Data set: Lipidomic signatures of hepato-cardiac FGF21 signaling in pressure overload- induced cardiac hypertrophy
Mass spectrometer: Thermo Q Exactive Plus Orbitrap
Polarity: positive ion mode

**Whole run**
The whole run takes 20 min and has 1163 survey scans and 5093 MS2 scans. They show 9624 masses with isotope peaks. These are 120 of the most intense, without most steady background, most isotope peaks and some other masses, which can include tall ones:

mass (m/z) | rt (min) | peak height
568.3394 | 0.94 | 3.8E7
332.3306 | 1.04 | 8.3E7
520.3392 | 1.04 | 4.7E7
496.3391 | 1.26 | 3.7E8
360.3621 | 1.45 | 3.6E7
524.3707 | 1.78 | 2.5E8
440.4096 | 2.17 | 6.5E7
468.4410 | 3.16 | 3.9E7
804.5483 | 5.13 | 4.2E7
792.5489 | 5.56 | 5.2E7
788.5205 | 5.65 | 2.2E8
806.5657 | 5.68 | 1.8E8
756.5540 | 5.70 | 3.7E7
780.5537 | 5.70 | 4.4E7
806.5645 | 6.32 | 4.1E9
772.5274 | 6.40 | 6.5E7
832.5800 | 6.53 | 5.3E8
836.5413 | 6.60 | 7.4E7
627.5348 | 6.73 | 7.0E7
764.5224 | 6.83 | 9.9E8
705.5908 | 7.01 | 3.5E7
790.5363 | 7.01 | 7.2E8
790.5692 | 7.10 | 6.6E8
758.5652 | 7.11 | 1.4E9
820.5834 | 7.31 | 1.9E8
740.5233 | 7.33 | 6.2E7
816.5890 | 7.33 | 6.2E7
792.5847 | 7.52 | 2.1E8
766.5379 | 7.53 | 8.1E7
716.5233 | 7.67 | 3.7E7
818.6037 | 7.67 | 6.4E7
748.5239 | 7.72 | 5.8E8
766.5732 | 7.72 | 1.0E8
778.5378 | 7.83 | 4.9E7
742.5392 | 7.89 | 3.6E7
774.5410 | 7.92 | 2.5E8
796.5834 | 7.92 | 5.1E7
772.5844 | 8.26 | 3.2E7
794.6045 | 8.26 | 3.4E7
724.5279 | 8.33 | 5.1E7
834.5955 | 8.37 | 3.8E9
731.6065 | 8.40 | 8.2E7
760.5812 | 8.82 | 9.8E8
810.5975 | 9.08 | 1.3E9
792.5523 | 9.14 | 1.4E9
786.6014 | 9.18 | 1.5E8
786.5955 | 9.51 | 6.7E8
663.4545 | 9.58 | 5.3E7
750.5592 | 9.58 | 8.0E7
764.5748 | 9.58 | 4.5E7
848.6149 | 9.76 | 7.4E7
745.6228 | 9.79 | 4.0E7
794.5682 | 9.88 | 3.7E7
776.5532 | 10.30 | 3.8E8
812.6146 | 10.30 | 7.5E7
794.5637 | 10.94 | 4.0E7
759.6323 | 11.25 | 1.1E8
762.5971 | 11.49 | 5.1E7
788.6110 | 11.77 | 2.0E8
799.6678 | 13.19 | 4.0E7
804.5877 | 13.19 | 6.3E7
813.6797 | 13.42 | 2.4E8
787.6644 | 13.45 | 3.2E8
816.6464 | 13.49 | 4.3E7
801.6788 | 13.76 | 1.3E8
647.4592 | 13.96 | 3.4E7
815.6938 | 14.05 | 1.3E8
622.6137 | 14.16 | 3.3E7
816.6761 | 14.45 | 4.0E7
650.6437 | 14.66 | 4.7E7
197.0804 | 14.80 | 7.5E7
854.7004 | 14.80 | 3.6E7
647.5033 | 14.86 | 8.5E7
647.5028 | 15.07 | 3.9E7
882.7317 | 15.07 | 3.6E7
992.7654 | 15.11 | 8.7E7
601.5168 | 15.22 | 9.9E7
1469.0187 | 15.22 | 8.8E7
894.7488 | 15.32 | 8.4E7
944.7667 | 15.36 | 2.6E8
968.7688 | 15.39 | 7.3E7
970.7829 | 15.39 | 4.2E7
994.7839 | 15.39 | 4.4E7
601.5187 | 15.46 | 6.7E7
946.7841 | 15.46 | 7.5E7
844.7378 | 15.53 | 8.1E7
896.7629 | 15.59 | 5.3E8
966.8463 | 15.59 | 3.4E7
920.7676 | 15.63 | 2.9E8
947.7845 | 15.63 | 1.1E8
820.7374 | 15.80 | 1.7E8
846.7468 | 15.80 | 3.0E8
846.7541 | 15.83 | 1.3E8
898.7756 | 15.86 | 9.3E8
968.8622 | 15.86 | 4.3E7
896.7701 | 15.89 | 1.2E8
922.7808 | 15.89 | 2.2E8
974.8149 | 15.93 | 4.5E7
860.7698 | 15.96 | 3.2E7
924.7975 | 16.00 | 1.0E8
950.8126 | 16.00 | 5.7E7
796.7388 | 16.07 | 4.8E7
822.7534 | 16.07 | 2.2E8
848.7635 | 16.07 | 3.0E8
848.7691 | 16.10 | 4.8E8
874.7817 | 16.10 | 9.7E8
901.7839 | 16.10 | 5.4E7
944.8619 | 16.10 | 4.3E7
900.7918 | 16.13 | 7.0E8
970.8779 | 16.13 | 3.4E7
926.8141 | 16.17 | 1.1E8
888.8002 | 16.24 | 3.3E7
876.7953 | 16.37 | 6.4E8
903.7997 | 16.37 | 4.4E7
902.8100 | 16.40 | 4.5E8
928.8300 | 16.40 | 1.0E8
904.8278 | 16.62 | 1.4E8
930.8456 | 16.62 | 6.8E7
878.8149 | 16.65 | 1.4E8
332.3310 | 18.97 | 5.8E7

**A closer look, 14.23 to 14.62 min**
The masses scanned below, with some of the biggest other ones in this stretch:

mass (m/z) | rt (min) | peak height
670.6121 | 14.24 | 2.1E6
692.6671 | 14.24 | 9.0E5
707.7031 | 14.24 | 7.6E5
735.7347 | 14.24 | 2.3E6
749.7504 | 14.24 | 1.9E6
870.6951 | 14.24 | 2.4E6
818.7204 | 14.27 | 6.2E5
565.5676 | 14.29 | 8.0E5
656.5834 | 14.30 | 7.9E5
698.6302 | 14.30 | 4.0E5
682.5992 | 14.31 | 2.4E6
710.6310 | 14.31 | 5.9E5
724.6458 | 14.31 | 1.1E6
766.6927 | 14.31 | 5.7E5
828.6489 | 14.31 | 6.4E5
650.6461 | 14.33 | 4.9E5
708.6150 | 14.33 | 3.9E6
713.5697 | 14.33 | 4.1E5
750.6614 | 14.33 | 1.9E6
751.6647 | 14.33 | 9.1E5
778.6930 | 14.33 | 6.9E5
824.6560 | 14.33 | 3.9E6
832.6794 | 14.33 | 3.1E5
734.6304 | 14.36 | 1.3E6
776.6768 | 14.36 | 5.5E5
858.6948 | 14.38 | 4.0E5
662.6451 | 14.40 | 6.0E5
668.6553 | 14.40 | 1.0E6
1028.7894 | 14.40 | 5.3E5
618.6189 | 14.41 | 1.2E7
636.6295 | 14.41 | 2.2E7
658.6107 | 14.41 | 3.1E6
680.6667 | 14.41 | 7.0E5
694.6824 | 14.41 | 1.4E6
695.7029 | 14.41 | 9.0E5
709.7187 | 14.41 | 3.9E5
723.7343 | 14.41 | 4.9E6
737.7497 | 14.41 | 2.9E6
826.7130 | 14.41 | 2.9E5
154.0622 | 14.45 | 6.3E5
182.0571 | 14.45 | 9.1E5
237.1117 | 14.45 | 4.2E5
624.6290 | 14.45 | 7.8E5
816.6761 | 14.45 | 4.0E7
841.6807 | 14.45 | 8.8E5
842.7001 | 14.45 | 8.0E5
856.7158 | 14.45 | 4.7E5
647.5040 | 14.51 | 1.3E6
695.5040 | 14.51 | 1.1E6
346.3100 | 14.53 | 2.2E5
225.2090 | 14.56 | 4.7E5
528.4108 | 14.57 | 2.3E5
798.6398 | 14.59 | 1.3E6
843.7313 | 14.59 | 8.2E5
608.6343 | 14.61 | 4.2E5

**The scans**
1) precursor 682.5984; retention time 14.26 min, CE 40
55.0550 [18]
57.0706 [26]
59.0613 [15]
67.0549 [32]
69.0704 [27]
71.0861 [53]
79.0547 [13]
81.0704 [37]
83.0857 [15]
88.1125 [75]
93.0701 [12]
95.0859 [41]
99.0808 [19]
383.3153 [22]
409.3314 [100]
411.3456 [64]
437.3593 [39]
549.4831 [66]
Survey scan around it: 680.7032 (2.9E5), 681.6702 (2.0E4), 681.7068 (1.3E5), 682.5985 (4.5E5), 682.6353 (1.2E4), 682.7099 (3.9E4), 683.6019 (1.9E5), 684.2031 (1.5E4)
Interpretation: Ion formula probably C41H80NO6+. Confidence 0.82.
Peak formulas, by exact mass: 409.3314: C25H45O4+ | 383.3153: C23H43O4+ | 99.0808: C6H11O+ | 95.0859: C7H11+ | 93.0701: C7H9+ | 83.0857: C6H11+ | 81.0704: C6H9+ | 79.0547: C6H7+ | 71.0861: C5H11+ | 69.0704: C5H9+ | 67.0549: C5H7+ | 57.0706: C4H9+ | 55.0550: C4H7+

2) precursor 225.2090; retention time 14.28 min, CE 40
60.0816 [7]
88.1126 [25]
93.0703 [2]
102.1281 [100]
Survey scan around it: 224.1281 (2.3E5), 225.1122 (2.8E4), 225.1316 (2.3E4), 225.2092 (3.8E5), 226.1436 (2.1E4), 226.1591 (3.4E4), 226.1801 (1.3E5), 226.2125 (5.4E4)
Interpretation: Small ions: 102.1281 C6H16N+, 88.1126 C5H14N+, 60.0816 C3H10N+.

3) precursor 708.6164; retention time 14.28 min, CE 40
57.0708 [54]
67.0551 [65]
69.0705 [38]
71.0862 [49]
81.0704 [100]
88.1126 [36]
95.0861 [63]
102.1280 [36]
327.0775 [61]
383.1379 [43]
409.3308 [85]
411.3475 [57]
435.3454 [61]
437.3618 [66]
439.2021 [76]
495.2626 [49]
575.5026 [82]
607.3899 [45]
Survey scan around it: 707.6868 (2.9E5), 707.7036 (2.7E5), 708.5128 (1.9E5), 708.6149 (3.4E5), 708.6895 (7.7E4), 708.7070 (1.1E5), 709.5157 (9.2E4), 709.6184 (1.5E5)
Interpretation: The ion is C43H82NO6+. Confidence 0.97. Likely class: Glycerolipids. This scan alone may not settle the call. The spectrum may be mixed.
Peak formulas, by exact mass: 575.5026: C37H67O4+ | 437.3618: C27H49O4+ | 411.3475: C25H47O4+ | 409.3308: C25H45O4+ | 95.0861: C7H11+ | 81.0704: C6H9+ | 71.0862: C5H11+ | 69.0705: C5H9+ | 67.0551: C5H7+ | 57.0708: C4H9+

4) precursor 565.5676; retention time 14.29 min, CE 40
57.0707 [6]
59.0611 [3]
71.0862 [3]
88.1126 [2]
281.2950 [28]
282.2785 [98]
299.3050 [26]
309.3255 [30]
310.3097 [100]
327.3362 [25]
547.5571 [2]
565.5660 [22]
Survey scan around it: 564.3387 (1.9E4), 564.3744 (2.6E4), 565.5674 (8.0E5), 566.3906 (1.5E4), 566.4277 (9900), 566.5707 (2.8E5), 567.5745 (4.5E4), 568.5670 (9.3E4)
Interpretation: Likely N-[2-(hexadecanoylamino)ethyl]octadecanamide, CCCCCCCCCCCCCCCCCC(=O)NCCNC(=O)CCCCCCCCCCCCCCC or a close isomer (C36H72N2O2, [M+H]+). Confidence 0.73. Likely class: Fatty Acyls.
Peak formulas, by exact mass: 565.5660: C36H73N2O2+ precursor | 327.3362: C20H43N2O+ | 310.3097: C20H40NO+ | 299.3050: C18H39N2O+ | 282.2785: C18H36NO+ | 281.2950: C18H37N2+ | 57.0707: C4H9+

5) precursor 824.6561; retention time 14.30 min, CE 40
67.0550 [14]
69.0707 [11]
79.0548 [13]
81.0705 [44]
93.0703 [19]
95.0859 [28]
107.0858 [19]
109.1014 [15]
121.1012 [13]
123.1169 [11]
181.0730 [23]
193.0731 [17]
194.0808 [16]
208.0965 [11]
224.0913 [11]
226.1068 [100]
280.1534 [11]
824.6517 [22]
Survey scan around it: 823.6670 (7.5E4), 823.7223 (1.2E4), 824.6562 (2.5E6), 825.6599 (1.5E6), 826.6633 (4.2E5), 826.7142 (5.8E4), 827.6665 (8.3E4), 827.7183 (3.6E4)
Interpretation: Small ions: 123.1169 C9H15+, 121.1012 C9H13+, 109.1014 C8H13+, 107.0858 C8H11+, 95.0859 C7H11+, 93.0703 C7H9+, 81.0705 C6H9+, 79.0548 C6H7+, 69.0707 C5H9+, 67.0550 C5H7+.

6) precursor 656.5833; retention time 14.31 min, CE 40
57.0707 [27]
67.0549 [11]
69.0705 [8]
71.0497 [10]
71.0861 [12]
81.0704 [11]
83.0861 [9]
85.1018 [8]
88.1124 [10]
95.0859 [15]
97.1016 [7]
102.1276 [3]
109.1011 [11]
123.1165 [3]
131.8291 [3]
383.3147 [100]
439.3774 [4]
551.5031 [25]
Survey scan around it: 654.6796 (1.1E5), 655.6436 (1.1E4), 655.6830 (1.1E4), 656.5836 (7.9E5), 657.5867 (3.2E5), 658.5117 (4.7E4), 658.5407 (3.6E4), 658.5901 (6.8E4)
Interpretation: Ion C39H78NO6+, likely [M+NH4]+ of C39H74O6; structure open. Confidence 0.98. Likely class: Glycerolipids.
Peak formulas, by exact mass: 551.5031: C35H67O4+ | 439.3774: C27H51O4+ | 383.3147: C23H43O4+ | 109.1011: C8H13+ | 97.1016: C7H13+ | 95.0859: C7H11+ | 85.1018: C6H13+ | 83.0861: C6H11+ | 81.0704: C6H9+ | 71.0861: C5H11+ | 71.0497: C4H7O+ | 69.0705: C5H9+ | 67.0549: C5H7+ | 57.0707: C4H9+

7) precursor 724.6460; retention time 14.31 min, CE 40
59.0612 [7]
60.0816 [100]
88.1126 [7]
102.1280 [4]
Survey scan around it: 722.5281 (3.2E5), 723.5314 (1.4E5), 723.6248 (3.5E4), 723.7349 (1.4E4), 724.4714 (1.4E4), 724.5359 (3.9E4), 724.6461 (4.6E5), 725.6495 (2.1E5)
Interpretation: Small ions: 88.1126 C5H14N+, 60.0816 C3H10N+, 59.0612 C2H7N2+.

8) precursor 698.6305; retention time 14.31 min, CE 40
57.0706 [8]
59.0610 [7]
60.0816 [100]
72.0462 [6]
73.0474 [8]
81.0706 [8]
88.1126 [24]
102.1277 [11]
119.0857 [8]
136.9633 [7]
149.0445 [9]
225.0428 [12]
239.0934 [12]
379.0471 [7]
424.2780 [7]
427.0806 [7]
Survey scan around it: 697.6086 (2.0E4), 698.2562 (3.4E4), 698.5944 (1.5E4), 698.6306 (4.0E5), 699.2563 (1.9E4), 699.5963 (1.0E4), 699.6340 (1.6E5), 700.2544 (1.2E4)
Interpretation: Ranked ion formulas (unconfirmed): C42H84NO6+, score 0.71. Under C42H84NO6+: assigned ions: 149.0445 C5H9O5+, 119.0857 C9H11+, 81.0706 C6H9+, 57.0706 C4H9+.

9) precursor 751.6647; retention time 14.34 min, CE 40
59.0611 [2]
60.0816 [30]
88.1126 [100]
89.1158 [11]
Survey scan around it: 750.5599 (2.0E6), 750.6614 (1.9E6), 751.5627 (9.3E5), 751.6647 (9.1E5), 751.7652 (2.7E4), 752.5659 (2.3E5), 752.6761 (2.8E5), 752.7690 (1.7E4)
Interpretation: Small ions: 88.1126 C5H14N+, 60.0816 C3H10N+. The spectrum may be mixed.

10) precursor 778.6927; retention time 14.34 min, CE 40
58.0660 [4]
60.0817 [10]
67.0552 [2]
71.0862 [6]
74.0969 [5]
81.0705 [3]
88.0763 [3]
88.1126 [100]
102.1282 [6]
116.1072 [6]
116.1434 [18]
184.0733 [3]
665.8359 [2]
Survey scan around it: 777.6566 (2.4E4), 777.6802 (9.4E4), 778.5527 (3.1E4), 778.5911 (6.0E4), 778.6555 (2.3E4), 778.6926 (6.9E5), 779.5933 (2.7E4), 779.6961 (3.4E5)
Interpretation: Ion formula probably C48H92NO6+. This scan alone may not settle the call. Confidence 0.76.
Peak formulas, by exact mass: 116.1434: C7H18N+ | 116.1072: C6H14NO+ | 102.1282: C6H16N+ | 88.1126: C5H14N+ | 74.0969: C4H12N+ | 71.0862: C5H11+ | 60.0817: C3H10N+ | 58.0660: C3H8N+

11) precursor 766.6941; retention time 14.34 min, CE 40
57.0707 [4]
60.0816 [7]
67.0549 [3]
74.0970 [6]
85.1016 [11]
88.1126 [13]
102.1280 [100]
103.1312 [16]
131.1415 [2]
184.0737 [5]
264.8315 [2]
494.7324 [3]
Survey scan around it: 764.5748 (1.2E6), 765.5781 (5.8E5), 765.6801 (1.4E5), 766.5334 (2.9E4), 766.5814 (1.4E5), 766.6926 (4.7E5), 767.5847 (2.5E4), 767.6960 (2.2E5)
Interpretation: Small ions: 102.1280 C6H16N+, 88.1126 C5H14N+, 85.1016 C6H13+, 74.0970 C4H12N+, 60.0816 C3H10N+.

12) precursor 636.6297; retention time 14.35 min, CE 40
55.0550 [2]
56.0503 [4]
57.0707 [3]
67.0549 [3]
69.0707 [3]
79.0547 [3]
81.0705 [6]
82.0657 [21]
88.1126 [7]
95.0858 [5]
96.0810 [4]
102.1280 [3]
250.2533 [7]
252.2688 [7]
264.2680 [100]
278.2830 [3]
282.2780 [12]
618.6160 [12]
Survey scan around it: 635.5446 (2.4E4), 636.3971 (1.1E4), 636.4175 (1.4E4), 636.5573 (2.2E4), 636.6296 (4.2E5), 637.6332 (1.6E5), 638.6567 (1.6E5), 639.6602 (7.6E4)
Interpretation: [M+H]+ of Cer 18:1;O2/23:0, C41H81NO3 (rule-based lipid annotation).
Peak formulas, by exact mass: 264.2680: C18H34N+ | 252.2688: C17H34N+ | 250.2533: C17H32N+ | 95.0858: C7H11+ | 88.1126: C5H14N+ | 82.0657: C5H8N+ | 81.0705: C6H9+

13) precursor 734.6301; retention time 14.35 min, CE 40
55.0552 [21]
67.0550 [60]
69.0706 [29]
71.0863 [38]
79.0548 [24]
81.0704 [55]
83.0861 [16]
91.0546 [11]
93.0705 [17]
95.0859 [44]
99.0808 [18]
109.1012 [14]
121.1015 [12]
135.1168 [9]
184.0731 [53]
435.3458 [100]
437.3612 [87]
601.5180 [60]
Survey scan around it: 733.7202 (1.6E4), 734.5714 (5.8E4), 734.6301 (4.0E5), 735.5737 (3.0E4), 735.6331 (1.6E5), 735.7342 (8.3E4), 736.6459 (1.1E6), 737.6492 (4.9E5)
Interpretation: triacylglycerol; TG 42:3; C45H80O6; [M+NH4]+.
Peak formulas, by exact mass: 601.5180: C39H69O4+ | 435.3458: C27H47O4+ | 135.1168: C10H15+ | 121.1015: C9H13+ | 109.1012: C8H13+ | 99.0808: C6H11O+ | 95.0859: C7H11+ | 93.0705: C7H9+ | 91.0546: C7H7+ | 83.0861: C6H11+ | 81.0704: C6H9+ | 79.0548: C6H7+ | 71.0863: C5H11+ | 69.0706: C5H9+ | 67.0550: C5H7+ | 55.0552: C4H7+

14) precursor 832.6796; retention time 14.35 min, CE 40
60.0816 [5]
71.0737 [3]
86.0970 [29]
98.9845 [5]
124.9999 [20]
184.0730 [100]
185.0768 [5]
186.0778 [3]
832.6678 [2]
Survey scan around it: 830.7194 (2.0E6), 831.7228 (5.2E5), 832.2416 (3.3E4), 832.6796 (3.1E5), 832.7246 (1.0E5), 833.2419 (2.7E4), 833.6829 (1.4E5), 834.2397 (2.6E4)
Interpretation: PC 39:0, C47H94NO8P, [M+H]+; phosphatidylcholine by its class-specific fragments. Only the total of carbons and double bonds is known.
Peak formulas, by exact mass: 184.0730: C5H15NO4P+ | 124.9999: C2H6O4P+ | 98.9845: H4O4P+ | 86.0970: C5H12N+ | 60.0816: C3H10N+

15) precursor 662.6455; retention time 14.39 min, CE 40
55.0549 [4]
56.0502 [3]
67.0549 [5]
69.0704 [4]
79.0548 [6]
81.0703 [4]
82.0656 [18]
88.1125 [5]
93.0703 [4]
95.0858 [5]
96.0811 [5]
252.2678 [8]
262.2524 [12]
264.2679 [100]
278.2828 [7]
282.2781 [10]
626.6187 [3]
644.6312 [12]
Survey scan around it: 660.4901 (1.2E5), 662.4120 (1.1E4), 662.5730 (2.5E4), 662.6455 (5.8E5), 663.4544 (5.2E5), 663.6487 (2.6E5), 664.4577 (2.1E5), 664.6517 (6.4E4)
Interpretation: Lipid: Cer 18:1;O2/25:1 (C43H83NO3, [M+H]+). Double-bond positions are not determined.
Peak formulas, by exact mass: 264.2679: C18H34N+ | 262.2524: C18H32N+ | 96.0811: C6H10N+ | 95.0858: C7H11+ | 88.1125: C5H14N+ | 82.0656: C5H8N+ | 81.0703: C6H9+ | 79.0548: C6H7+ | 67.0549: C5H7+

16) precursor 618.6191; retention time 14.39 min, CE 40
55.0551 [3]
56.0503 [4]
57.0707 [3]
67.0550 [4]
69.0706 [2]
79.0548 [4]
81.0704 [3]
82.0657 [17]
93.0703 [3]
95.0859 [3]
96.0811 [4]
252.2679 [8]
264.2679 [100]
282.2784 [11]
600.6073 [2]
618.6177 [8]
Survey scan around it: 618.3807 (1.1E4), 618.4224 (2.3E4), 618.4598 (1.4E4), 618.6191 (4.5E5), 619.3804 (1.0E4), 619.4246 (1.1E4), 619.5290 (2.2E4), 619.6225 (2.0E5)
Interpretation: Appears at about the same time as scan 12, and together they fit one molecule, C41H81NO3, as [M+H]+ there and [M+H-H2O]+ here. Level 3: Cer 18:1;O2/23:0 | C41H81NO3 | [M+H-H2O]+. Double-bond positions are not determined.
Peak formulas, by exact mass: 618.6177: C41H80NO2+ precursor | 264.2679: C18H34N+ | 252.2679: C17H34N+ | 82.0657: C5H8N+ | 79.0548: C6H7+ | 67.0550: C5H7+

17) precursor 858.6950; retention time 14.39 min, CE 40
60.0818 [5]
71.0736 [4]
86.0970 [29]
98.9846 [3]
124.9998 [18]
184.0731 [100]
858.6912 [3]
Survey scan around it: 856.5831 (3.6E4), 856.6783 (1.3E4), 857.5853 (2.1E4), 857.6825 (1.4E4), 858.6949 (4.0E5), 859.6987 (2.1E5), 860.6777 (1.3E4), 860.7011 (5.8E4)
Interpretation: [M+H]+ of PC 41:1, C49H96NO8P (rule-based lipid annotation).
Peak formulas, by exact mass: 858.6912: C49H97NO8P+ precursor | 184.0731: C5H15NO4P+ | 124.9998: C2H6O4P+ | 86.0970: C5H12N+ | 60.0818: C3H10N+

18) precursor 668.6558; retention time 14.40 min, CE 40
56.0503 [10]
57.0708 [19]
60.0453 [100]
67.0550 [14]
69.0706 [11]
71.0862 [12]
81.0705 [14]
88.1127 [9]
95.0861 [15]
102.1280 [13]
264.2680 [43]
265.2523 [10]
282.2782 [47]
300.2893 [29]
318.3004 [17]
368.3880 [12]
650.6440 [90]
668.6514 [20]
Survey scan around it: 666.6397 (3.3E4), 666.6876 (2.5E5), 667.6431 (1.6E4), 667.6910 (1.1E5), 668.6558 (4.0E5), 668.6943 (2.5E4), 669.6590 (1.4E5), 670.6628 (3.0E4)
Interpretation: Ion C42H86NO4+, likely [M+H]+ of C42H85NO4; structure open. Confidence 0.99. Likely class: Sphingolipids.
Peak formulas, by exact mass: 668.6514: C42H86NO4+ precursor | 650.6440: C42H84NO3+ loss of H2O | 368.3880: C24H50NO+ | 318.3004: C18H40NO3+ | 300.2893: C18H38NO2+ | 265.2523: C18H33O+ | 264.2680: C18H34N+ | 102.1280: C6H16N+ | 95.0861: C7H11+ | 88.1127: C5H14N+ | 81.0705: C6H9+ | 71.0862: C5H11+ | 69.0706: C5H9+ | 67.0550: C5H7+ | 60.0453: C2H6NO+ | 57.0708: C4H9+ | 56.0503: C3H6N+

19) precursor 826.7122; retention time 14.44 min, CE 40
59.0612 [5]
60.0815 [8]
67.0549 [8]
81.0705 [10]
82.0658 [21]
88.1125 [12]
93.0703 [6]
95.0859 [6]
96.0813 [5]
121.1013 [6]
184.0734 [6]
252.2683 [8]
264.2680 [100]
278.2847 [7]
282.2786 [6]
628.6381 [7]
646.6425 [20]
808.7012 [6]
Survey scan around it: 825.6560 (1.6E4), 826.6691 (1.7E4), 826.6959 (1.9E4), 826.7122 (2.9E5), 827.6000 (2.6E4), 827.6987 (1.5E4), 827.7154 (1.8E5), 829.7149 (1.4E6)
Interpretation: Level 3: HexCer 18:1;O2/25:0 | C49H95NO8 | [M+H]+.
Peak formulas, by exact mass: 808.7012: C49H94NO7+ loss of H2O | 646.6425: C47H82+• | 628.6381: C43H82NO+ | 282.2786: C18H36NO+ | 278.2847: C19H36N+ | 264.2680: C18H34N+ | 252.2683: C17H34N+ | 121.1013: C9H13+ | 96.0813: C6H10N+ | 95.0859: C7H11+ | 93.0703: C7H9+ | 88.1125: C5H14N+ | 82.0658: C5H8N+ | 81.0705: C6H9+ | 67.0549: C5H7+

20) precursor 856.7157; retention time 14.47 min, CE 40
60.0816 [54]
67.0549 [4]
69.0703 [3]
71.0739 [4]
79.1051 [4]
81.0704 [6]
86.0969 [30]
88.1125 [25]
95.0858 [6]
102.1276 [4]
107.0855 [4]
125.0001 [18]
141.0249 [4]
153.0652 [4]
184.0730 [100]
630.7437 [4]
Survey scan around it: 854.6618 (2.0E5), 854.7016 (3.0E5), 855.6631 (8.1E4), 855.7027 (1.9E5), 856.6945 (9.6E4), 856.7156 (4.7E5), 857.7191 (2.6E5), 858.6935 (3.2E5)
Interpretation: Level 3: PC O-42:2 | C50H98NO7P | [M+H]+. Sum composition; the individual chains are not resolved.
Peak formulas, by exact mass: 184.0730: C5H15NO4P+ | 125.0001: C2H6O4P+ | 107.0855: C8H11+ | 102.1276: C6H16N+ | 95.0858: C7H11+ | 88.1125: C5H14N+ | 86.0969: C5H12N+ | 81.0704: C6H9+ | 67.0549: C5H7+ | 60.0816: C3H10N+

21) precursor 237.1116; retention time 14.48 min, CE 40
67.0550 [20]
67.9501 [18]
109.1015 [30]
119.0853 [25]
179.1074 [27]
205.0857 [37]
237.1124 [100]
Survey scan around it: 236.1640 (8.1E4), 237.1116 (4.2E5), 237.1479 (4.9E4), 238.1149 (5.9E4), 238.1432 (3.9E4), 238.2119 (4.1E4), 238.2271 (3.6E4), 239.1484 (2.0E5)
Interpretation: Ion formula probably C13H17O4+. Confidence 0.83.
Peak formulas, by exact mass: 237.1124: C13H17O4+ precursor | 205.0857: C12H13O3+ loss of CH4O | 179.1074: C11H15O2+ loss of C2H2O2 | 119.0853: C9H11+ | 109.1015: C8H13+ | 67.0550: C5H7+

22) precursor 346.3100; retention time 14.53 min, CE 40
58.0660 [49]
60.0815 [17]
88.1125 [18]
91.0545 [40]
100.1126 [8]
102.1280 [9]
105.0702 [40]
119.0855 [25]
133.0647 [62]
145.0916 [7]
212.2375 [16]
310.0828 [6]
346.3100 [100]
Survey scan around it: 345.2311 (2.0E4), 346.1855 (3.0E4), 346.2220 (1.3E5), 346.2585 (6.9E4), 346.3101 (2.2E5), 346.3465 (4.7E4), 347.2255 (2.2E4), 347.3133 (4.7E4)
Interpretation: The ion is C23H40NO+. Confidence 0.98.
Peak formulas, by exact mass: 346.3100: C23H40NO+ precursor | 212.2375: C14H30N+ | 133.0647: C9H9O+ | 119.0855: C9H11+ | 105.0702: C8H9+ | 102.1280: C6H16N+ | 100.1126: C6H14N+ | 91.0545: C7H7+ | 88.1125: C5H14N+ | 60.0815: C3H10N+ | 58.0660: C3H8N+

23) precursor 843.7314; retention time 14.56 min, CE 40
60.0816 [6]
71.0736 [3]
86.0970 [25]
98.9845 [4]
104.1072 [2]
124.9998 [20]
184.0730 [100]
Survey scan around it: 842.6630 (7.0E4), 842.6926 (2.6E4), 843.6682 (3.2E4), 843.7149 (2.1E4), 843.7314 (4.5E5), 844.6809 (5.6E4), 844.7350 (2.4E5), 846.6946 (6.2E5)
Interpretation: Level 3: SM 44:1;O2 | C49H99N2O6P | [M+H]+. Sum composition; the individual chains are not resolved.
Peak formulas, by exact mass: 184.0730: C5H15NO4P+ | 124.9998: C2H6O4P+ | 98.9845: H4O4P+ | 86.0970: C5H12N+ | 60.0816: C3H10N+

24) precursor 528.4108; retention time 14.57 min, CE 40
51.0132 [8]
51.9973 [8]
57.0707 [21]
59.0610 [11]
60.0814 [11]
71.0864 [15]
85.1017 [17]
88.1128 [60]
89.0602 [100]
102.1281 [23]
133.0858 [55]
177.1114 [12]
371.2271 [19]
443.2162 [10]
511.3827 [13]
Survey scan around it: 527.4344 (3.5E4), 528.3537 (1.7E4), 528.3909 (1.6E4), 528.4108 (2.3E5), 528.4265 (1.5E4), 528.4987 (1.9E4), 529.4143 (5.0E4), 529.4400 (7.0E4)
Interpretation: The ion is C26H58NO9+. Confidence 0.92. Likely class: Organooxygen compounds.
Peak formulas, by exact mass: 371.2271: C16H35O9+ | 133.0858: C6H13O3+ | 89.0602: C4H9O2+ | 85.1017: C6H13+ | 71.0864: C5H11+ | 57.0707: C4H9+

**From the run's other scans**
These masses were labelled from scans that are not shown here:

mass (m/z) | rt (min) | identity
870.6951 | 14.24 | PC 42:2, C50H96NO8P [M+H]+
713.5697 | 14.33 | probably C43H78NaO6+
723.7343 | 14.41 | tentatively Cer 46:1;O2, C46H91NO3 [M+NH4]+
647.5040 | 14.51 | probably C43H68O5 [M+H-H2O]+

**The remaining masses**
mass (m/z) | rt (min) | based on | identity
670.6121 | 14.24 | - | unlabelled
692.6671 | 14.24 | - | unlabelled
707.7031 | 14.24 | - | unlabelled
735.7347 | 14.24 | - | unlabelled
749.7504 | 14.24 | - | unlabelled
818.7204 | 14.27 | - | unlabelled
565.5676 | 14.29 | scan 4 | likely N-[2-(hexadecanoylamino)ethyl]octadecanamide or an isomer, C36H72N2O2 [M+H]+, usually a lab contaminant
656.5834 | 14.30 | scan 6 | probably C39H74O6 [M+NH4]+
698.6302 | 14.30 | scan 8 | unlabelled
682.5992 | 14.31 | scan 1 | tentatively C41H80NO6+
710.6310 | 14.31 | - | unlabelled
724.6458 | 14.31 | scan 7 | unlabelled
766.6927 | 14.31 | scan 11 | unlabelled
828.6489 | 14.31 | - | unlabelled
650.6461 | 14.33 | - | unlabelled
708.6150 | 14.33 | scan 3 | probably C43H82NO6+ (the spectrum may be mixed)
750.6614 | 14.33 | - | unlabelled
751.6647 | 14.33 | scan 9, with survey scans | probably an isotope peak of 750.6614
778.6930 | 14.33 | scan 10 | tentatively C48H92NO6+
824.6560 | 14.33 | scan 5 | unlabelled
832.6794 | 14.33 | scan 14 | PC 39:0, C47H94NO8P [M+H]+
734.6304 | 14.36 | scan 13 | TG 42:3, C45H80O6 [M+NH4]+
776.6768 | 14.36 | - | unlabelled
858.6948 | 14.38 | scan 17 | PC 41:1, C49H96NO8P [M+H]+
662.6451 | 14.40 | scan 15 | Cer 18:1;O2/25:1, C43H83NO3 [M+H]+
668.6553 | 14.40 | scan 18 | probably C42H85NO4 [M+H]+
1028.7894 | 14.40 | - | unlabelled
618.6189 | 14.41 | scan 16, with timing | probably [M+H-H2O]+ of the molecule that gives 636.6295 (Cer 18:1;O2/23:0)
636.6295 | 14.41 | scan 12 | Cer 18:1;O2/23:0, C41H81NO3 [M+H]+
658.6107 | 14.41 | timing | probably [M+Na]+ of the molecule that gives 636.6295 (Cer 18:1;O2/23:0)
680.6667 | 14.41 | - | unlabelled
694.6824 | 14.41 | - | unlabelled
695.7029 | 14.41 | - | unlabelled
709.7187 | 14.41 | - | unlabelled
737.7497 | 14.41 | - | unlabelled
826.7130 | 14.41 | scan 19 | HexCer 18:1;O2/25:0, C49H95NO8 [M+H]+
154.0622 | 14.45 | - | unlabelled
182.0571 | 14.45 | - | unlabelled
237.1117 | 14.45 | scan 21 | tentatively C13H17O4+
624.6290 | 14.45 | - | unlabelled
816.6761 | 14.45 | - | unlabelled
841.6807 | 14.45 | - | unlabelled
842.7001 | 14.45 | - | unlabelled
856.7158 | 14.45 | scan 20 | PC O-42:2, C50H98NO7P [M+H]+
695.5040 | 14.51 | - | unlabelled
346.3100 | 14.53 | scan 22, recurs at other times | C23H40NO+ (perhaps background, or a peak's tail)
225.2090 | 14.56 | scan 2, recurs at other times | unlabelled (perhaps background, or a peak's tail)
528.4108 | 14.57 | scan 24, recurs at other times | C26H58NO9+ (perhaps background, or a peak's tail)
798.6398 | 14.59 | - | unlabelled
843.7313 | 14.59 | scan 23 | SM 44:1;O2, C49H99N2O6P [M+H]+
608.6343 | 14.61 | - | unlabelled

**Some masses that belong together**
- At 14.41 min, 3 masses probably come from one molecule, Cer 18:1;O2/23:0 (C41H81NO3): 636.6295 [M+H]+, 658.6107 [M+Na]+ and 618.6189 [M+H-H2O]+.